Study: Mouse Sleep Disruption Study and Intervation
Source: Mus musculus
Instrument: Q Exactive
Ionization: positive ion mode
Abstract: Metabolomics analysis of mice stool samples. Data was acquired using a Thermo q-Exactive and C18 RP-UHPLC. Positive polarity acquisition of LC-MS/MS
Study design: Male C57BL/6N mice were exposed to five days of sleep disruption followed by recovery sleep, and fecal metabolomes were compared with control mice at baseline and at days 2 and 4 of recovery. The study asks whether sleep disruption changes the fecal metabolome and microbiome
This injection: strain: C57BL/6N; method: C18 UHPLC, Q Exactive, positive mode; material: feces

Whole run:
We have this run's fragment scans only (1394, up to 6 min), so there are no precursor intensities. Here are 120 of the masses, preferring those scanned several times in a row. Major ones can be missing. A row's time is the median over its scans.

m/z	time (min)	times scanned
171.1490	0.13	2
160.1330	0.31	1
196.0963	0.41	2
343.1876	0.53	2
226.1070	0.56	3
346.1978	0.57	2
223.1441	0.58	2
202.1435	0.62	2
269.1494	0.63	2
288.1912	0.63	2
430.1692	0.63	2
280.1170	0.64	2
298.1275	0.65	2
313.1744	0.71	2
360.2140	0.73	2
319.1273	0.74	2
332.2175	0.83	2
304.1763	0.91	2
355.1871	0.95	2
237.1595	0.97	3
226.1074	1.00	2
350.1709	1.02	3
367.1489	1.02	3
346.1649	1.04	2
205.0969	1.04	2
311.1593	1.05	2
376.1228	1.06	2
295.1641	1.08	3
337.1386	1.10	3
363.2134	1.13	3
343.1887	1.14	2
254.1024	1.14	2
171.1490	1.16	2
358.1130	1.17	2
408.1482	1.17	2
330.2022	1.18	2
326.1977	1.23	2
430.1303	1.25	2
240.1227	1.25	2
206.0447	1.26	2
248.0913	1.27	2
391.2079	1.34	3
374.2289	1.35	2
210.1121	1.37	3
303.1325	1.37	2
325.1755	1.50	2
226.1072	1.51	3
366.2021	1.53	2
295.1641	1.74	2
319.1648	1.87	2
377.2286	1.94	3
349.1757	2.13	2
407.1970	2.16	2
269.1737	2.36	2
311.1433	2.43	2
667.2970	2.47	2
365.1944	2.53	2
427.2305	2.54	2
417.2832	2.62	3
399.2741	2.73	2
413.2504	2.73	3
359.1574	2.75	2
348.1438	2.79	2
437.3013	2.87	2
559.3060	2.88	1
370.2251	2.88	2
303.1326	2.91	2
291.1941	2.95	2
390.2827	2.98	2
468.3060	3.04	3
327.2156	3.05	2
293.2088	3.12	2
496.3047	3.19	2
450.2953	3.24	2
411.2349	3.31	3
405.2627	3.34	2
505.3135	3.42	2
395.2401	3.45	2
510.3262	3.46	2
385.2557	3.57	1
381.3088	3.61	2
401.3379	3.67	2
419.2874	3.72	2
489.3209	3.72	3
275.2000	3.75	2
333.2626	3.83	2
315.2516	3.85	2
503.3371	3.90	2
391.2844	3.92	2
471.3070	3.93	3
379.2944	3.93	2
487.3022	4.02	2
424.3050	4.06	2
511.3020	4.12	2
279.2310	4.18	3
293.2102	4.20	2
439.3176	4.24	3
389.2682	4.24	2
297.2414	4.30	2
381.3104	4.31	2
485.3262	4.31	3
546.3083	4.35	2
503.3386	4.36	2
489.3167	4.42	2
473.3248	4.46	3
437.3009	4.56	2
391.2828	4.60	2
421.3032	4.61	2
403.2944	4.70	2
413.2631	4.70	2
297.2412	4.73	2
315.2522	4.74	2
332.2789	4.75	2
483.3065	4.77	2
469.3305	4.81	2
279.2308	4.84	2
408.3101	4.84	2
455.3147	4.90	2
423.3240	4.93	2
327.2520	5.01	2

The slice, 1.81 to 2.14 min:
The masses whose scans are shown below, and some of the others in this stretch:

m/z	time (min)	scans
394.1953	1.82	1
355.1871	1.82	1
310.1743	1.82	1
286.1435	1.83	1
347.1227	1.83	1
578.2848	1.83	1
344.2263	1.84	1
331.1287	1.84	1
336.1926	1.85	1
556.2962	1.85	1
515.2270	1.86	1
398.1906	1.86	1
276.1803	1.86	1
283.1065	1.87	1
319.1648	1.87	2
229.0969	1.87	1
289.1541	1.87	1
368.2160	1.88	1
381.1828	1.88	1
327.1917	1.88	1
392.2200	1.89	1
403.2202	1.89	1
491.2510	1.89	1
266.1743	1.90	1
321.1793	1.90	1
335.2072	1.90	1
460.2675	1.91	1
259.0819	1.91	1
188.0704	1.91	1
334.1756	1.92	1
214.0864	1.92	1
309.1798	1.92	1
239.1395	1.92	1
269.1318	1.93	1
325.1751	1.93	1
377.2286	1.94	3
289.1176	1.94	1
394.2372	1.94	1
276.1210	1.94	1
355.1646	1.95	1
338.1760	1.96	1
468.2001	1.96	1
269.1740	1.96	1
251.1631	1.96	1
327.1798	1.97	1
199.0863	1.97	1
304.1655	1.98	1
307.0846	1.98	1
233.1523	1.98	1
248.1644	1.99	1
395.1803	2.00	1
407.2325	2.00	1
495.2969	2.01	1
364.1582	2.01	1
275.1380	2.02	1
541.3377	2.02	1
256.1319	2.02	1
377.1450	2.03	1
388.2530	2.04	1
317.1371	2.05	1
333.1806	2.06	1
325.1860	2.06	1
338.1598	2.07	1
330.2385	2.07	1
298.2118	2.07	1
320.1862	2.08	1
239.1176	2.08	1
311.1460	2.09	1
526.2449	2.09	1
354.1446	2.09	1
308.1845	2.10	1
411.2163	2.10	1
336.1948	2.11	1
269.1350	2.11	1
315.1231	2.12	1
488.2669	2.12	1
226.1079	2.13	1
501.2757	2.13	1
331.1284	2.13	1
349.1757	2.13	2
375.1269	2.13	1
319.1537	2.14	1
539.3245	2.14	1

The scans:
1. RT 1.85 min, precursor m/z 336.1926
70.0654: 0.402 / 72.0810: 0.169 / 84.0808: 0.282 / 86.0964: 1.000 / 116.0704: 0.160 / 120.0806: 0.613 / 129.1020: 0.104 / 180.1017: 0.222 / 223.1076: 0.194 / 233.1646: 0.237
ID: [M+H]+ of C17H25N3O4; a weak lead is Gly-Leu-Phe, CC(C)CC(NC(=O)CN)C(=O)NC(Cc1ccccc1)C(=O)O or something close to it.
Chance of each structure for C17H25N3O4 [M+H]+: Gly-Leu-Phe, CC(C)CC(NC(=O)CN)C(=O)NC(Cc1ccccc1)C(=O)O (11%) | Leu-Gly-Phe, CC(C)CC(N)C(=O)NCC(=O)NC(Cc1ccccc1)C(=O)O (5%) | not listed (84%)
Peak assignments: 70.0654 = C4H8N+ | 72.0810 = C4H10N+ | 84.0808 = C5H10N+ | 86.0964 = C5H12N+ | 116.0704 = C5H10NO2+ | 120.0806 = C8H10N+ | 129.1020 = C6H13N2O+ | 180.1017 = C10H14NO2+ | 223.1076 = C11H15N2O3+ | 233.1646 = C14H21N2O+

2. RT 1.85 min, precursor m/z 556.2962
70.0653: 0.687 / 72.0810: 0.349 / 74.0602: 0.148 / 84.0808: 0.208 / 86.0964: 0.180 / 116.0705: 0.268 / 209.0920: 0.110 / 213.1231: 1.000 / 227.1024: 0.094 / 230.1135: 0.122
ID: Likely formula C25H41N5O9 ([M+H]+, ion C25H42N5O9+). Class: Polypeptides.
Chance of each structure for C25H41N5O9 [M+H]+: CC(=O)NC(C(=O)NC(C(=O)NC(C(=O)N1CCCC1C(=O)N1CCCC1C(=O)O)C(C)C)C(C)O)C(C)O (in silico) (20%) | not listed (80%)
Peak assignments: 70.0653 = C4H8N+ | 72.0810 = C4H10N+ | 74.0602 = C3H8NO+ | 84.0808 = C5H10N+ | 86.0964 = C5H12N+ | 116.0705 = C5H10NO2+ | 209.0920 = C10H13N2O3+ | 213.1231 = C10H17N2O3+ | 227.1024 = C10H15N2O4+ | 230.1135 = C9H16N3O4+

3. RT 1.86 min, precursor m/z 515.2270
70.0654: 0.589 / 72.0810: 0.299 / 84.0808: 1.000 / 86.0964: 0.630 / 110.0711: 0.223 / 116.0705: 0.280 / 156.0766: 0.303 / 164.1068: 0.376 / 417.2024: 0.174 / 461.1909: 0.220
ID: Small ions: 116.0705 C5H10NO2+, 86.0964 C5H12N+, 84.0808 C5H10N+, 72.0810 C4H10N+, 70.0654 C4H8N+. Often a marker: 86.0964 (leucine or isoleucine immonium), 84.0808 (lysine or pipecolate immonium), 70.0654 (proline immonium); isomers are possible. No formula scored well. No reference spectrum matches.

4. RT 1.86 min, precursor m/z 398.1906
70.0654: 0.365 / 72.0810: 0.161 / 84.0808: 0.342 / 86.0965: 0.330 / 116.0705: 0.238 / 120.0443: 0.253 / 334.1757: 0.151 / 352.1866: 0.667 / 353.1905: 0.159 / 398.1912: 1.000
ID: Best ion formula, uncertain: C18H28N3O7+.
Peak assignments: 70.0654 = C4H8N+ | 72.0810 = C4H10N+ | 84.0808 = C5H10N+ | 86.0965 = C5H12N+ | 116.0705 = C5H10NO2+ | 120.0443 = C7H6NO+ | 334.1757 = C17H24N3O4+ (loss of CH2O2 + H2O) | 352.1866 = C17H26N3O5+ (loss of CH2O2) | 398.1912 = C18H28N3O7+ precursor

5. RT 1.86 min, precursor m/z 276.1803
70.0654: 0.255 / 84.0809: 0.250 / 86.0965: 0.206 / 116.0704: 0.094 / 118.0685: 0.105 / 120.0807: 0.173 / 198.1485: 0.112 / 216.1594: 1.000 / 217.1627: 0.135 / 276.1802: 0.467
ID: Likely formula C13H25NO5 ([M+H]+, ion C13H26NO5+).
Peak assignments: 70.0654 = C4H8N+ | 84.0809 = C5H10N+ | 86.0965 = C5H12N+ | 116.0704 = C5H10NO2+ | 120.0807 = C8H10N+ | 198.1485 = C11H20NO2+ (loss of C2H6O3) | 216.1594 = C11H22NO3+ (loss of C2H4O2) | 276.1802 = C13H26NO5+ precursor

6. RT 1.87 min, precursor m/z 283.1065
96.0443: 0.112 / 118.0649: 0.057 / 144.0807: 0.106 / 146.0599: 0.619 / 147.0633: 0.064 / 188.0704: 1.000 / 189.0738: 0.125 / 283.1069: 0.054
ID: Ion formula C16H15N2O3+; adduct and structure open. This scan alone may not settle the call.
Chance of each structure for C16H15N2O3 [M]+: O=C(O)C(Cc1c[nH]c2ccccc12)[n+]1cccc(O)c1 (in silico) (18%) | not listed (82%)
Peak assignments: 96.0443 = C5H6NO+ | 118.0649 = C8H8N+ | 144.0807 = C10H10N+ | 146.0599 = C9H8NO+ | 188.0704 = C11H10NO2+ (loss of C5H5NO) | 283.1069 = C16H15N2O3+ precursor

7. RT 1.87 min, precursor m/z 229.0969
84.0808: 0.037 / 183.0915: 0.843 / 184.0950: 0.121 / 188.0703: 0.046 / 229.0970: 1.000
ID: Best ion formula, uncertain: C13H13N2O2+.
Chance of each structure for C13H12N2O2 [M+H]+: CC1=NC(C(=O)O)Cc2c1[nH]c1ccccc21 (32%) | not listed (68%)
Peak assignments: 183.0915 = C12H11N2+ (loss of CH2O2) | 188.0703 = C11H10NO2+ (loss of C2H3N) | 229.0970 = C13H13N2O2+ precursor

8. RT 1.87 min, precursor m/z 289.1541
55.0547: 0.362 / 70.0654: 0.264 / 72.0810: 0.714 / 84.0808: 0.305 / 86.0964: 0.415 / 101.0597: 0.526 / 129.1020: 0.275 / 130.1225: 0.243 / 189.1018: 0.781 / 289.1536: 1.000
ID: Best ion formula, uncertain: C16H21N2O3+. This spectrum alone may not be enough to confirm it.
Peak assignments: 55.0547 = C4H7+ | 70.0654 = C4H8N+ | 72.0810 = C4H10N+ | 84.0808 = C5H10N+ | 86.0964 = C5H12N+ | 101.0597 = C5H9O2+ | 129.1020 = C6H13N2O+ | 130.1225 = C7H16NO+ | 189.1018 = C11H13N2O+ | 289.1536 = C16H21N2O3+ precursor

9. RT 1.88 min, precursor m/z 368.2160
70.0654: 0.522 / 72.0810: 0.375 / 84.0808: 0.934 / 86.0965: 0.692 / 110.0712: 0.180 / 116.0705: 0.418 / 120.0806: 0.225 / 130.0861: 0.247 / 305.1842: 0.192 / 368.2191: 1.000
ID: Best ion formula, uncertain: C18H30N3O5+. Another ion of the same compound would help confirm this.
Peak assignments: 70.0654 = C4H8N+ | 72.0810 = C4H10N+ | 84.0808 = C5H10N+ | 86.0965 = C5H12N+ | 110.0712 = C5H8N3+ | 116.0705 = C5H10NO2+ | 120.0806 = C8H10N+ | 305.1842 = C17H25N2O3+ (loss of CH5NO2) | 368.2191 = C18H30N3O5+ precursor

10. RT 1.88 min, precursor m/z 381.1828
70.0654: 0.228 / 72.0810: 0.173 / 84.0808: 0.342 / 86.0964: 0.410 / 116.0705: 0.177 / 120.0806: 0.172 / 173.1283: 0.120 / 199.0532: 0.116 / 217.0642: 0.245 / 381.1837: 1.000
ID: Small ions: 120.0806 C8H10N+, 116.0705 C5H10NO2+, 86.0964 C5H12N+, 84.0808 C5H10N+, 72.0810 C4H10N+, 70.0654 C4H8N+. Often a marker: 120.0806 (phenylalanine immonium), 86.0964 (leucine or isoleucine immonium), 84.0808 (lysine or pipecolate immonium); isomers are possible. Formula candidates: C19H29N2O4S+, score 0.16. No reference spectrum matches.

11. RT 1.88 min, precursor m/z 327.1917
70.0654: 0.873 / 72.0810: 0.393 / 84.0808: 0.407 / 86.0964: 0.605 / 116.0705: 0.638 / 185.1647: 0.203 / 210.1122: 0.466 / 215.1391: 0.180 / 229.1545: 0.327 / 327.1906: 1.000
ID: Formula candidates: C16H27N2O5+, score 0.82. Top candidate: [M+H]+ of C16H26N2O5. If C16H27N2O5+: assigned product ions: 229.1545 C11H21N2O3+, 215.1391 C10H19N2O3+, 210.1122 C11H16NO3+, 185.1647 C10H21N2O+, 116.0705 C5H10NO2+, 86.0964 C5H12N+, 84.0808 C5H10N+, 72.0810 C4H10N+, 70.0654 C4H8N+. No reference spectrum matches.

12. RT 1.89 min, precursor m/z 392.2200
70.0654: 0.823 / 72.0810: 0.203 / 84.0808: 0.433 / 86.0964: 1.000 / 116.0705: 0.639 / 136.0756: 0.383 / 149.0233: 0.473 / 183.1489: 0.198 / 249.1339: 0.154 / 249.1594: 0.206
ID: [M+H]+ of C20H29N3O5; a weak lead is Ile-Tyr-Pro, CCC(C)C(N)C(=O)NC(Cc1ccc(O)cc1)C(=O)N1CCCC1C(=O)O or something close to it.
Chance of each structure for C20H29N3O5 [M+H]+: Ile-Tyr-Pro, CCC(C)C(N)C(=O)NC(Cc1ccc(O)cc1)C(=O)N1CCCC1C(=O)O (11%) | Leu-Tyr-Pro, CC(C)CC(N)C(=O)NC(Cc1ccc(O)cc1)C(=O)N1CCCC1C(=O)O (9%) | not listed (80%)
Peak assignments: 70.0654 = C4H8N+ | 72.0810 = C4H10N+ | 84.0808 = C5H10N+ | 86.0964 = C5H12N+ | 116.0705 = C5H10NO2+ | 136.0756 = C8H10NO+ | 149.0233 = C8H5O3+ | 183.1489 = C10H19N2O+ | 249.1594 = C14H21N2O2+

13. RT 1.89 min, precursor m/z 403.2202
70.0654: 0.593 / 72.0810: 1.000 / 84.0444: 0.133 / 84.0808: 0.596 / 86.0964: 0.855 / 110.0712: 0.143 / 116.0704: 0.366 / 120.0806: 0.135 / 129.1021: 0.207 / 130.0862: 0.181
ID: Likely formula C17H30N4O7 ([M+H]+, ion C17H31N4O7+).
Peak assignments: 70.0654 = C4H8N+ | 72.0810 = C4H10N+ | 84.0444 = C4H6NO+ | 84.0808 = C5H10N+ | 86.0964 = C5H12N+ | 110.0712 = C5H8N3+ | 116.0704 = C5H10NO2+ | 120.0806 = C8H10N+ | 129.1021 = C6H13N2O+

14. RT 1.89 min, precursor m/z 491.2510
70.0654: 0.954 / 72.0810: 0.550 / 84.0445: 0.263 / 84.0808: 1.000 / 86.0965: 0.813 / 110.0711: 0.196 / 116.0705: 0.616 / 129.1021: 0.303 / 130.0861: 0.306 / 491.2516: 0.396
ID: Small ions: 116.0705 C5H10NO2+, 86.0965 C5H12N+, 84.0808 C5H10N+, 84.0445 C4H6NO+, 72.0810 C4H10N+, 70.0654 C4H8N+. Often a marker: 86.0965 (leucine or isoleucine immonium), 84.0808 (lysine or pipecolate immonium), 84.0445 (glutamate or glutamine fragment); isomers are possible. No formula scored well. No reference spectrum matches.

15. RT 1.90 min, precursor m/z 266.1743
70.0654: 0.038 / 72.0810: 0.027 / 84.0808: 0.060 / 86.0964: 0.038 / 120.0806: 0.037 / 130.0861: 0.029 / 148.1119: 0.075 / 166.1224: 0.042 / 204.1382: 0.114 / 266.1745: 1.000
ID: [M+H]+ of C15H23NO3; best candidate, uncertain: oxprenolol, C=CCOc1ccccc1OCC(O)CNC(C)C.
Chance of each structure for C15H23NO3 [M+H]+: oxprenolol, C=CCOc1ccccc1OCC(O)CNC(C)C (66%) | not listed (34%)
Peak assignments: 70.0654 = C4H8N+ | 72.0810 = C4H10N+ | 84.0808 = C5H10N+ | 86.0964 = C5H12N+ | 120.0806 = C8H10N+ | 148.1119 = C10H14N+ | 166.1224 = C10H16NO+ | 204.1382 = C13H18NO+ (loss of C2H6O2) | 266.1745 = C15H24NO3+ precursor

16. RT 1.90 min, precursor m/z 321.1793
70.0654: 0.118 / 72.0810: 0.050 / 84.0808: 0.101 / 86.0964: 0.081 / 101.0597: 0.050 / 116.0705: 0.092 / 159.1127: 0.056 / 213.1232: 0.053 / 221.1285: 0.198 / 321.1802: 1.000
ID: Small ions: 116.0705 C5H10NO2+, 86.0964 C5H12N+, 84.0808 C5H10N+, 72.0810 C4H10N+, 70.0654 C4H8N+. Often a marker: 86.0964 (leucine or isoleucine immonium), 84.0808 (lysine or pipecolate immonium), 70.0654 (proline immonium); isomers are possible. Formula candidates: C17H25N2O4+, score 0.25. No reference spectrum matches.

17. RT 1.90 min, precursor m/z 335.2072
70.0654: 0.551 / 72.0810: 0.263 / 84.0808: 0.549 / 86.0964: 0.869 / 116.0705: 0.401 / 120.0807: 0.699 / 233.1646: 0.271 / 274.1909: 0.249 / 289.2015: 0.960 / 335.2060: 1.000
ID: Precursor loses CH2O2 to 289.2015. Formula candidates: C17H27N4O3+, score 0.62. Top candidate: [M+H]+ of C17H26N4O3. If C17H27N4O3+: fragment formulas: 289.2015 C16H25N4O+, 274.1909 C16H24N3O+, 233.1646 C14H21N2O+, 120.0807 C8H10N+, 116.0705 C5H10NO2+, 86.0964 C5H12N+, 84.0808 C5H10N+, 72.0810 C4H10N+, 70.0654 C4H8N+. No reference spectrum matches.

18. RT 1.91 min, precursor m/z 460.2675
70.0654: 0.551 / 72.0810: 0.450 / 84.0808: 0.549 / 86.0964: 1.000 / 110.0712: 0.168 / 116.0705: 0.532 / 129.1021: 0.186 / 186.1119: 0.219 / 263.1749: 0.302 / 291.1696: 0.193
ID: Best ion formula, uncertain: C26H38NO6+. This spectrum alone may not be enough to confirm it.
Peak assignments: 186.1119 = C9H16NO3+

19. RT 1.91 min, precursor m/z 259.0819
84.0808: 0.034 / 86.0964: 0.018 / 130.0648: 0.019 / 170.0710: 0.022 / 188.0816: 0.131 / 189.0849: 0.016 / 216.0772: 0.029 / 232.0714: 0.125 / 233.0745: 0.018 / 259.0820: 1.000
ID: Likely formula C12H10N4O3 ([M+H]+, ion C12H11N4O3+).
Chance of each structure for C12H10N4O3 [M+H]+: 8-methoxy-7-methyl-1H-benzo[g]pteridine-2,4-dione, COc1cc2nc3[nH]c(=O)[nH]c(=O)c3nc2cc1C (9%) | 11-hydroxylumichrome, Cc1cc2nc3[nH]c(=O)[nH]c(=O)c3nc2cc1CO (7%) | not listed (84%)
Peak assignments: 130.0648 = C9H8N+ | 170.0710 = C10H8N3+ (loss of C2H3NO3) | 188.0816 = C10H10N3O+ (loss of C2HNO2) | 216.0772 = C11H10N3O2+ (loss of HNCO) | 232.0714 = C11H10N3O3+ (loss of HCN) | 259.0820 = C12H11N4O3+ precursor

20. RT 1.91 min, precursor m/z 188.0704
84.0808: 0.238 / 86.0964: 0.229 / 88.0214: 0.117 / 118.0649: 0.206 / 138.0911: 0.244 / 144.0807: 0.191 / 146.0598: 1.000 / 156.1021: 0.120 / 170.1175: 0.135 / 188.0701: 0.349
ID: Ion formula C11H10NO2+; adduct and structure open.
Peak assignments: 118.0649 = C8H8N+ (loss of C3H2O2) | 144.0807 = C10H10N+ (loss of CO2) | 146.0598 = C9H8NO+ (loss of C2H2O) | 188.0701 = C11H10NO2+ precursor

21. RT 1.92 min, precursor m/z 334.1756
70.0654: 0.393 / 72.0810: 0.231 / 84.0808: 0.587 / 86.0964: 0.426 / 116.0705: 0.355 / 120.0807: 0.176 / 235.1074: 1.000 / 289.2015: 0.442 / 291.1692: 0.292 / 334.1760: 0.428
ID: Likely formula C17H23N3O4 ([M+H]+, ion C17H24N3O4+). This scan alone may not settle the call.
Chance of each structure for C17H23N3O4 [M+H]+: Ala-Phe-Pro, CC(N)C(=O)NC(Cc1ccccc1)C(=O)N1CCCC1C(=O)O (21%) | Phe-Ala-Pro, CC(NC(=O)C(N)Cc1ccccc1)C(=O)N1CCCC1C(=O)O (12%) | not listed (67%)
Peak assignments: 70.0654 = C4H8N+ | 72.0810 = C4H10N+ | 84.0808 = C5H10N+ | 86.0964 = C5H12N+ | 116.0705 = C5H10NO2+ | 120.0807 = C8H10N+ | 235.1074 = C12H15N2O3+ (loss of C5H9NO) | 291.1692 = C16H23N2O3+ (loss of HNCO) | 334.1760 = C17H24N3O4+ precursor

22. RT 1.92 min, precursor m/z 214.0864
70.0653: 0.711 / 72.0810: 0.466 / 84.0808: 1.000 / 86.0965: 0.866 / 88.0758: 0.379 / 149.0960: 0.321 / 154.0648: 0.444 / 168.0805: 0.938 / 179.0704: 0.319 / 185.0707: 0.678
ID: Best ion formula, uncertain: C13H12NO2+. This spectrum alone may not be enough to confirm it.

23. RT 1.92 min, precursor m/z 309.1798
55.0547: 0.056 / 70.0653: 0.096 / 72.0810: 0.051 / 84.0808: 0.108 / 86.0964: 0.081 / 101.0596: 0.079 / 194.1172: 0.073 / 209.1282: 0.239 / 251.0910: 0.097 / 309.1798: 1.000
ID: Best ion formula, uncertain: C16H25N2O4+. This scan alone may not settle the call.
Peak assignments: 55.0547 = C4H7+ | 70.0653 = C4H8N+ | 72.0810 = C4H10N+ | 84.0808 = C5H10N+ | 86.0964 = C5H12N+ | 101.0596 = C5H9O2+ | 194.1172 = C11H16NO2+ | 209.1282 = C11H17N2O2+ | 309.1798 = C16H25N2O4+ precursor

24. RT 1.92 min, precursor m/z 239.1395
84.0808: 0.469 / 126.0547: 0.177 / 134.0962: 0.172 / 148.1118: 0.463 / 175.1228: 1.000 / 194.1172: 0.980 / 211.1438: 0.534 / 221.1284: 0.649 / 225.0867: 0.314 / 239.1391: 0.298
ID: Likely formula C12H18N2O3 ([M+H]+, ion C12H19N2O3+).
Peak assignments: 84.0808 = C5H10N+ | 126.0547 = C6H8NO2+ | 134.0962 = C9H12N+ | 148.1118 = C10H14N+ (loss of C2H5NO3) | 175.1228 = C11H15N2+ (loss of CH2O2 + H2O) | 194.1172 = C11H16NO2+ (loss of CH3NO) | 211.1438 = C11H19N2O2+ (loss of CO) | 221.1284 = C12H17N2O2+ (loss of H2O) | 239.1391 = C12H19N2O3+ precursor

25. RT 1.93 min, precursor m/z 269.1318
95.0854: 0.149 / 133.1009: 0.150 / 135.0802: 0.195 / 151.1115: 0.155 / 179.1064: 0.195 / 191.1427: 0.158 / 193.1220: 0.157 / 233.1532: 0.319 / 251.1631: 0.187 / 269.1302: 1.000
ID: Small ions: 133.1009 C10H13+, 95.0854 C7H11+. No formula scored well. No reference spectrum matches.

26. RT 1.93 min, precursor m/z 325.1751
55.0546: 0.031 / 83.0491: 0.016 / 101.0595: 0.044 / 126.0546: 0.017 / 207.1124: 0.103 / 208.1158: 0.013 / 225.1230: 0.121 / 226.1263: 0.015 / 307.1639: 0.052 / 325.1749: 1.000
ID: Ion formula C16H25N2O5+; adduct and structure open. This scan alone may not settle the call.
Peak assignments: 55.0546 = C4H7+ | 83.0491 = C5H7O+ | 101.0595 = C5H9O2+ | 126.0546 = C6H8NO2+ | 207.1124 = C11H15N2O2+ | 225.1230 = C11H17N2O3+ | 307.1639 = C16H23N2O4+ (loss of H2O) | 325.1749 = C16H25N2O5+ precursor

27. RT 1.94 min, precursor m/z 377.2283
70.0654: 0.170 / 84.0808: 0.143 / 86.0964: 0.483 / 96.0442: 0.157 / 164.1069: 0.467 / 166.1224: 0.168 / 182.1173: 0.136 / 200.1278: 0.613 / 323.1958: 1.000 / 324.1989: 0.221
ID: Likely formula C17H32N2O7 ([M+H]+, ion C17H33N2O7+).
Peak assignments: 70.0654 = C4H8N+ | 84.0808 = C5H10N+ | 86.0964 = C5H12N+ | 96.0442 = C5H6NO+ | 164.1069 = C10H14NO+ | 166.1224 = C10H16NO+ | 182.1173 = C10H16NO2+ | 200.1278 = C10H18NO3+ | 323.1958 = C17H27N2O4+ (loss of 3 H2O)

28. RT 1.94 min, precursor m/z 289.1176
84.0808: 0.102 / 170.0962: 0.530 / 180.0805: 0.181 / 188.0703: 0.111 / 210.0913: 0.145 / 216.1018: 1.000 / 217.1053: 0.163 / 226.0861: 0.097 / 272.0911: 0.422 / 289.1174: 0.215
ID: [M+H]+ of C15H16N2O4; best candidate, uncertain: O=C(O)CCC1NC(C(=O)O)Cc2c1[nH]c1ccccc21. Class: Harmala alkaloids.
Chance of each structure for C15H16N2O4 [M+H]+: O=C(O)CCC1NC(C(=O)O)Cc2c1[nH]c1ccccc21 (56%) | O=C(O)CCC1(C(=O)O)NCCc2c1[nH]c1ccccc21 (4%) | not listed (40%)
Peak assignments: 84.0808 = C5H10N+ | 170.0962 = C12H12N+ | 180.0805 = C13H10N+ | 188.0703 = C11H10NO2+ | 210.0913 = C14H12NO+ (loss of CH5NO3) | 216.1018 = C13H14NO2+ (loss of C2H3NO2) | 226.0861 = C14H12NO2+ (loss of CH5NO2) | 272.0911 = C15H14NO4+ (loss of NH3) | 289.1174 = C15H17N2O4+ precursor

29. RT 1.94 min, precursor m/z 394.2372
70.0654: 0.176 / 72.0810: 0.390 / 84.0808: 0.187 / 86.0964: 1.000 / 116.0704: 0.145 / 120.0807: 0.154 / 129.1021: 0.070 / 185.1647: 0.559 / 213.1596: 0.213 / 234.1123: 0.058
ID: Small ions: 120.0807 C8H10N+, 116.0704 C5H10NO2+, 86.0964 C5H12N+, 84.0808 C5H10N+, 72.0810 C4H10N+, 70.0654 C4H8N+. Often a marker: 120.0807 (phenylalanine immonium), 86.0964 (leucine or isoleucine immonium), 84.0808 (lysine or pipecolate immonium); isomers are possible. No formula scored well. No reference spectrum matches.

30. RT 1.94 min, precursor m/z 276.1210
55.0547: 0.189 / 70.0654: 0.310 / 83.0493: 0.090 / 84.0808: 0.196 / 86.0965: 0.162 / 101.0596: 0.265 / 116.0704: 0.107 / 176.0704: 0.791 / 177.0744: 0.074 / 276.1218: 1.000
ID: Best ion formula, uncertain: C15H18NO4+.
Peak assignments: 55.0547 = C4H7+ | 70.0654 = C4H8N+ | 83.0493 = C5H7O+ | 84.0808 = C5H10N+ | 86.0965 = C5H12N+ | 101.0596 = C5H9O2+ | 116.0704 = C5H10NO2+ | 176.0704 = C10H10NO2+ | 276.1218 = C15H18NO4+ precursor

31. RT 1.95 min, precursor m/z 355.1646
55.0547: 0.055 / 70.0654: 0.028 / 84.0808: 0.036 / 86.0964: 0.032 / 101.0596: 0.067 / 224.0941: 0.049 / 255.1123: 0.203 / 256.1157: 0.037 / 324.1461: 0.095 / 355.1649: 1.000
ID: Formula candidates: C20H23N2O4+, score 0.71. Top candidate: [M+H]+ of C20H22N2O4. If C20H23N2O4+: fragments: 255.1123 C15H15N2O2+, 101.0596 C5H9O2+, 86.0964 C5H12N+, 84.0808 C5H10N+, 70.0654 C4H8N+, 55.0547 C4H7+. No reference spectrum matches.

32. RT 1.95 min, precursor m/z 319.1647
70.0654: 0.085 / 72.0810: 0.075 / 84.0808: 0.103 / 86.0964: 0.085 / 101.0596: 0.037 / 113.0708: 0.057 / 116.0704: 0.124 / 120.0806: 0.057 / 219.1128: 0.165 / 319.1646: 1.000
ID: Best ion formula, uncertain: C17H23N2O4+. Another ion of the same compound would help confirm this.
Peak assignments: 70.0654 = C4H8N+ | 72.0810 = C4H10N+ | 84.0808 = C5H10N+ | 86.0964 = C5H12N+ | 101.0596 = C5H9O2+ | 113.0708 = C5H9N2O+ | 116.0704 = C5H10NO2+ | 120.0806 = C8H10N+ | 219.1128 = C12H15N2O2+ | 319.1646 = C17H23N2O4+ precursor

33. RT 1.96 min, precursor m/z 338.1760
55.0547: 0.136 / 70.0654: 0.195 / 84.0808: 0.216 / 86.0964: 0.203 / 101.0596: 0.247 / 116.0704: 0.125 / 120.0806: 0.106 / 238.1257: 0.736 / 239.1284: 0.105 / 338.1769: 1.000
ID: Small ions: 120.0806 C8H10N+, 116.0704 C5H10NO2+, 86.0964 C5H12N+, 84.0808 C5H10N+, 70.0654 C4H8N+, 55.0547 C4H7+. Often a marker: 86.0964 (leucine or isoleucine immonium), 84.0808 (lysine or pipecolate immonium), 70.0654 (proline immonium); isomers are possible. No formula scored well. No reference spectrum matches.

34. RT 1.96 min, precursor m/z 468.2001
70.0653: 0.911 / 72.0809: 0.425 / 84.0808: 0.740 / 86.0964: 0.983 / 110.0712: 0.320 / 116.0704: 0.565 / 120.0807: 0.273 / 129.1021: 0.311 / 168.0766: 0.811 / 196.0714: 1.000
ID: Small ions: 120.0807 C8H10N+, 116.0704 C5H10NO2+, 86.0964 C5H12N+, 84.0808 C5H10N+, 72.0809 C4H10N+, 70.0653 C4H8N+. Often a marker: 120.0807 (phenylalanine immonium), 86.0964 (leucine or isoleucine immonium), 84.0808 (lysine or pipecolate immonium); isomers are possible. No formula scored well. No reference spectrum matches.

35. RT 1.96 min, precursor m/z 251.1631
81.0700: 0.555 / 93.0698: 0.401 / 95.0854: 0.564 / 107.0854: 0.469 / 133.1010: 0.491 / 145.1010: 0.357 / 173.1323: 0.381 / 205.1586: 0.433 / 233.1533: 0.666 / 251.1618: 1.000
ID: Precursor loses H2O to 233.1533, CH2O2 to 205.1586. Small ions: 173.1323 C13H17+, 145.1010 C11H13+, 133.1010 C10H13+, 107.0854 C8H11+, 95.0854 C7H11+, 93.0698 C7H9+, 81.0700 C6H9+. No formula scored well. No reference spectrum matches.

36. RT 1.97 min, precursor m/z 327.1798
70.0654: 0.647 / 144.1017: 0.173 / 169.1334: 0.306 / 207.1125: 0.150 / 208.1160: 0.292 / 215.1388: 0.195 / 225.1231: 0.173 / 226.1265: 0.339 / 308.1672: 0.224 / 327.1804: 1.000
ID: Small ions: 70.0654 C4H8N+. Often a marker: 70.0654 (proline immonium); isomers are possible. No formula scored well. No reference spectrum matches.

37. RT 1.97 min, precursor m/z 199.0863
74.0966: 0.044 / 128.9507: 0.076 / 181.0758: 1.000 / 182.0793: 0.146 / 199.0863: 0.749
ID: Likely formula C12H10N2O ([M+H]+, ion C12H11N2O+).
Chance of each structure for C12H10N2O [M+H]+: OCc1nccc2c1[nH]c1ccccc12 (7%) | 9H-pyrido[3,4-b]indol-3-ylmethanol, OCc1cc2c(cn1)[nH]c1ccccc12 (4%) | not listed (89%)
Peak assignments: 181.0758 = C12H9N2+ (loss of H2O) | 199.0863 = C12H11N2O+ precursor

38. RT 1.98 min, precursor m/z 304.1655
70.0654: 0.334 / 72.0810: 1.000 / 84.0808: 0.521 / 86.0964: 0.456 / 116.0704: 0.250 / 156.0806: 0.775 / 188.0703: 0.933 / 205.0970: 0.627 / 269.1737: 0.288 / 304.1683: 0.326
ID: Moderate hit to Val-trp, CC(C)C(N)C(=O)NC(Cc1c[nH]c2ccccc12)C(=O)O; C16H21N3O3 as [M+H]+. The formula is firmer than the structure.
Peak assignments: 70.0654 = C4H8N+ | 72.0810 = C4H10N+ | 84.0808 = C5H10N+ | 86.0964 = C5H12N+ | 116.0704 = C5H10NO2+ | 156.0806 = C11H10N+ | 188.0703 = C11H10NO2+ | 205.0970 = C11H13N2O2+ (loss of C5H9NO) | 304.1683 = C16H22N3O3+ precursor

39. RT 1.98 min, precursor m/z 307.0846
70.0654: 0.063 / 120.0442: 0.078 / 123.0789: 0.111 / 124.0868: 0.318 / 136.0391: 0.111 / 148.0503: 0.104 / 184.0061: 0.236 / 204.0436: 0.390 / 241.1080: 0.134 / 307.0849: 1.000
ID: Likely Cc1cc(C)nc(NS(=O)(=O)c2ccc(NC=O)cc2)n1 (C13H14N4O3S, [M+H]+).
Chance of each structure for C13H14N4O3S [M+H]+: Cc1cc(C)nc(NS(=O)(=O)c2ccc(NC=O)cc2)n1 (72%) | not listed (28%)
Peak assignments: 70.0654 = C4H8N+ | 120.0442 = C7H6NO+ (*c1ccc(NC=O)cc1) | 123.0789 = C6H9N3+• | 124.0868 = C6H10N3+ (*Nc1nc(C)cc(C)n1) | 136.0391 = C7H6NO2+ | 148.0503 = C7H6N3O+ | 184.0061 = C7H6NO3S+ (*S(=O)(=O)c1ccc(NC=O)cc1) | 204.0436 = C6H10N3O3S+ | 241.1080 = C13H13N4O+ (loss of H2O2S) | 307.0849 = C13H15N4O3S+ precursor

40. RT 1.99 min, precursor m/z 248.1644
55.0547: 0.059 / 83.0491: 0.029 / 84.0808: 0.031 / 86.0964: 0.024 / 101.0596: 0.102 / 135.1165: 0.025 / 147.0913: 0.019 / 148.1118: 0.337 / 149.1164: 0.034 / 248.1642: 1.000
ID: Ion formula C15H22NO2+; adduct and structure open.
Peak assignments: 55.0547 = C4H7+ | 83.0491 = C5H7O+ | 84.0808 = C5H10N+ | 86.0964 = C5H12N+ | 101.0596 = C5H9O2+ | 135.1165 = C10H15+ | 148.1118 = C10H14N+ | 248.1642 = C15H22NO2+ precursor

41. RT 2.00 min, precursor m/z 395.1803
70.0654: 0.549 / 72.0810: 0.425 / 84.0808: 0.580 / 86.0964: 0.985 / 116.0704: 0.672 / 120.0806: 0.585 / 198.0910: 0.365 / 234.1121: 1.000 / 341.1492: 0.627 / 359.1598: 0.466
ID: Likely formula C19H26N2O7 ([M+H]+, ion C19H27N2O7+).
Peak assignments: 70.0654 = C4H8N+ | 72.0810 = C4H10N+ | 84.0808 = C5H10N+ | 86.0964 = C5H12N+ | 116.0704 = C5H10NO2+ | 120.0806 = C8H10N+ | 198.0910 = C13H12NO+ | 234.1121 = C13H16NO3+ | 341.1492 = C19H21N2O4+ (loss of 3 H2O) | 359.1598 = C19H23N2O5+ (loss of 2 H2O)

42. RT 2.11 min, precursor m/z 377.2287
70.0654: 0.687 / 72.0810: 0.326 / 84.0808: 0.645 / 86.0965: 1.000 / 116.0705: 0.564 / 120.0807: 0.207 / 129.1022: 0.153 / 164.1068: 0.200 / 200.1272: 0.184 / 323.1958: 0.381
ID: Likely formula C17H32N2O7 ([M+H]+, ion C17H33N2O7+). This scan alone may not settle the call.
Peak assignments: 70.0654 = C4H8N+ | 72.0810 = C4H10N+ | 84.0808 = C5H10N+ | 86.0965 = C5H12N+ | 116.0705 = C5H10NO2+ | 120.0807 = C8H10N+ | 129.1022 = C6H13N2O+ | 164.1068 = C10H14NO+ | 200.1272 = C10H18NO3+ | 323.1958 = C17H27N2O4+ (loss of 3 H2O)

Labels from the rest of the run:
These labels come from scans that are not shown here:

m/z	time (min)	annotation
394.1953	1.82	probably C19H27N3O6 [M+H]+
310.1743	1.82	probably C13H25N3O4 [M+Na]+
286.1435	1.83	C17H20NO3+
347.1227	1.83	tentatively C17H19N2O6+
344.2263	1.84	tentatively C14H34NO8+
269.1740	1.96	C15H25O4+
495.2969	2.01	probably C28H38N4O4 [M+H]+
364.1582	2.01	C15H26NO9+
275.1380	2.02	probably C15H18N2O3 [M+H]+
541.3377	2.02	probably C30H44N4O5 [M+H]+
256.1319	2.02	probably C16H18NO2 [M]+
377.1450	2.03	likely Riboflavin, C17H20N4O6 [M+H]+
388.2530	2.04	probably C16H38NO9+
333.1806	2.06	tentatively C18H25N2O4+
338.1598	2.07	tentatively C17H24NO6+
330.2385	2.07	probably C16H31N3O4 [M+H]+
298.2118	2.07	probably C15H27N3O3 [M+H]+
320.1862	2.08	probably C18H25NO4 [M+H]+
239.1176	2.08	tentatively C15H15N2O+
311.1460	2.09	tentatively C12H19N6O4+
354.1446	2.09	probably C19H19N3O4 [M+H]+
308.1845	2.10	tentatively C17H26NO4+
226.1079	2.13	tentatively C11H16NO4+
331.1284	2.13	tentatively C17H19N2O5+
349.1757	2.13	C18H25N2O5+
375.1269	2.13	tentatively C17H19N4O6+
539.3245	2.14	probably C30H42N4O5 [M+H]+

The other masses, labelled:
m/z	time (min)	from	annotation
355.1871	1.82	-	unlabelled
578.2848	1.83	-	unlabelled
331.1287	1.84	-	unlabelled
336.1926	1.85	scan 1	tentatively Gly-Leu-Phe or an isomer, C17H25N3O4 [M+H]+
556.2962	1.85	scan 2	probably C25H41N5O9 [M+H]+
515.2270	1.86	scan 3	unlabelled
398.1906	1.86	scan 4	tentatively C18H28N3O7+
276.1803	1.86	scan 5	probably C13H25NO5 [M+H]+
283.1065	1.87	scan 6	probably C16H15N2O3+
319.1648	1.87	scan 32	tentatively C17H23N2O4+
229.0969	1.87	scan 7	tentatively C13H13N2O2+
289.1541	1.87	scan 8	tentatively C16H21N2O3+
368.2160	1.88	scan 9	tentatively C18H30N3O5+
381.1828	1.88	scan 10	unlabelled
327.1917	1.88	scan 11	unlabelled
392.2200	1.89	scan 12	tentatively Ile-Tyr-Pro or an isomer, C20H29N3O5 [M+H]+
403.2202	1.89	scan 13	probably C17H30N4O7 [M+H]+
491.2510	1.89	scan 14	unlabelled
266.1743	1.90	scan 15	tentatively oxprenolol, C15H23NO3 [M+H]+
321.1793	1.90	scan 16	unlabelled
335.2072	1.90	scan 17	unlabelled
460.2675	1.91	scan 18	tentatively C26H38NO6+
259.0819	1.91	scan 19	probably C12H10N4O3 [M+H]+
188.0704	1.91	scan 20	C11H10NO2+
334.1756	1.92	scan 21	probably C17H23N3O4 [M+H]+
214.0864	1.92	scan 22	tentatively C13H12NO2+
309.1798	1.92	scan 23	tentatively C16H25N2O4+
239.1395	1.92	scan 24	probably C12H18N2O3 [M+H]+
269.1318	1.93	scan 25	unlabelled
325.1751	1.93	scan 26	probably C16H25N2O5+
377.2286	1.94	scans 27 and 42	probably C17H32N2O7 [M+H]+
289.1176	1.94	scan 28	tentatively O=C(O)CCC1NC(C(=O)O)Cc2c1[nH]c1ccccc21, C15H16N2O4 [M+H]+
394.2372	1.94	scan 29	unlabelled
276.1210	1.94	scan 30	tentatively C15H18NO4+
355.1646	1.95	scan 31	unlabelled
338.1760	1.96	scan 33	unlabelled
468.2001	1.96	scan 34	unlabelled
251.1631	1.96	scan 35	unlabelled
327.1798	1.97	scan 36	unlabelled
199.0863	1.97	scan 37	probably C12H10N2O [M+H]+
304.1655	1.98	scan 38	tentatively Val-trp or an isomer, C16H21N3O3 [M+H]+
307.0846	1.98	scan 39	likely Cc1cc(C)nc(NS(=O)(=O)c2ccc(NC=O)cc2)n1, C13H14N4O3S [M+H]+
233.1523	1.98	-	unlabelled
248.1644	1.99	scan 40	C15H22NO2+
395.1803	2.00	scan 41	probably C19H26N2O7 [M+H]+
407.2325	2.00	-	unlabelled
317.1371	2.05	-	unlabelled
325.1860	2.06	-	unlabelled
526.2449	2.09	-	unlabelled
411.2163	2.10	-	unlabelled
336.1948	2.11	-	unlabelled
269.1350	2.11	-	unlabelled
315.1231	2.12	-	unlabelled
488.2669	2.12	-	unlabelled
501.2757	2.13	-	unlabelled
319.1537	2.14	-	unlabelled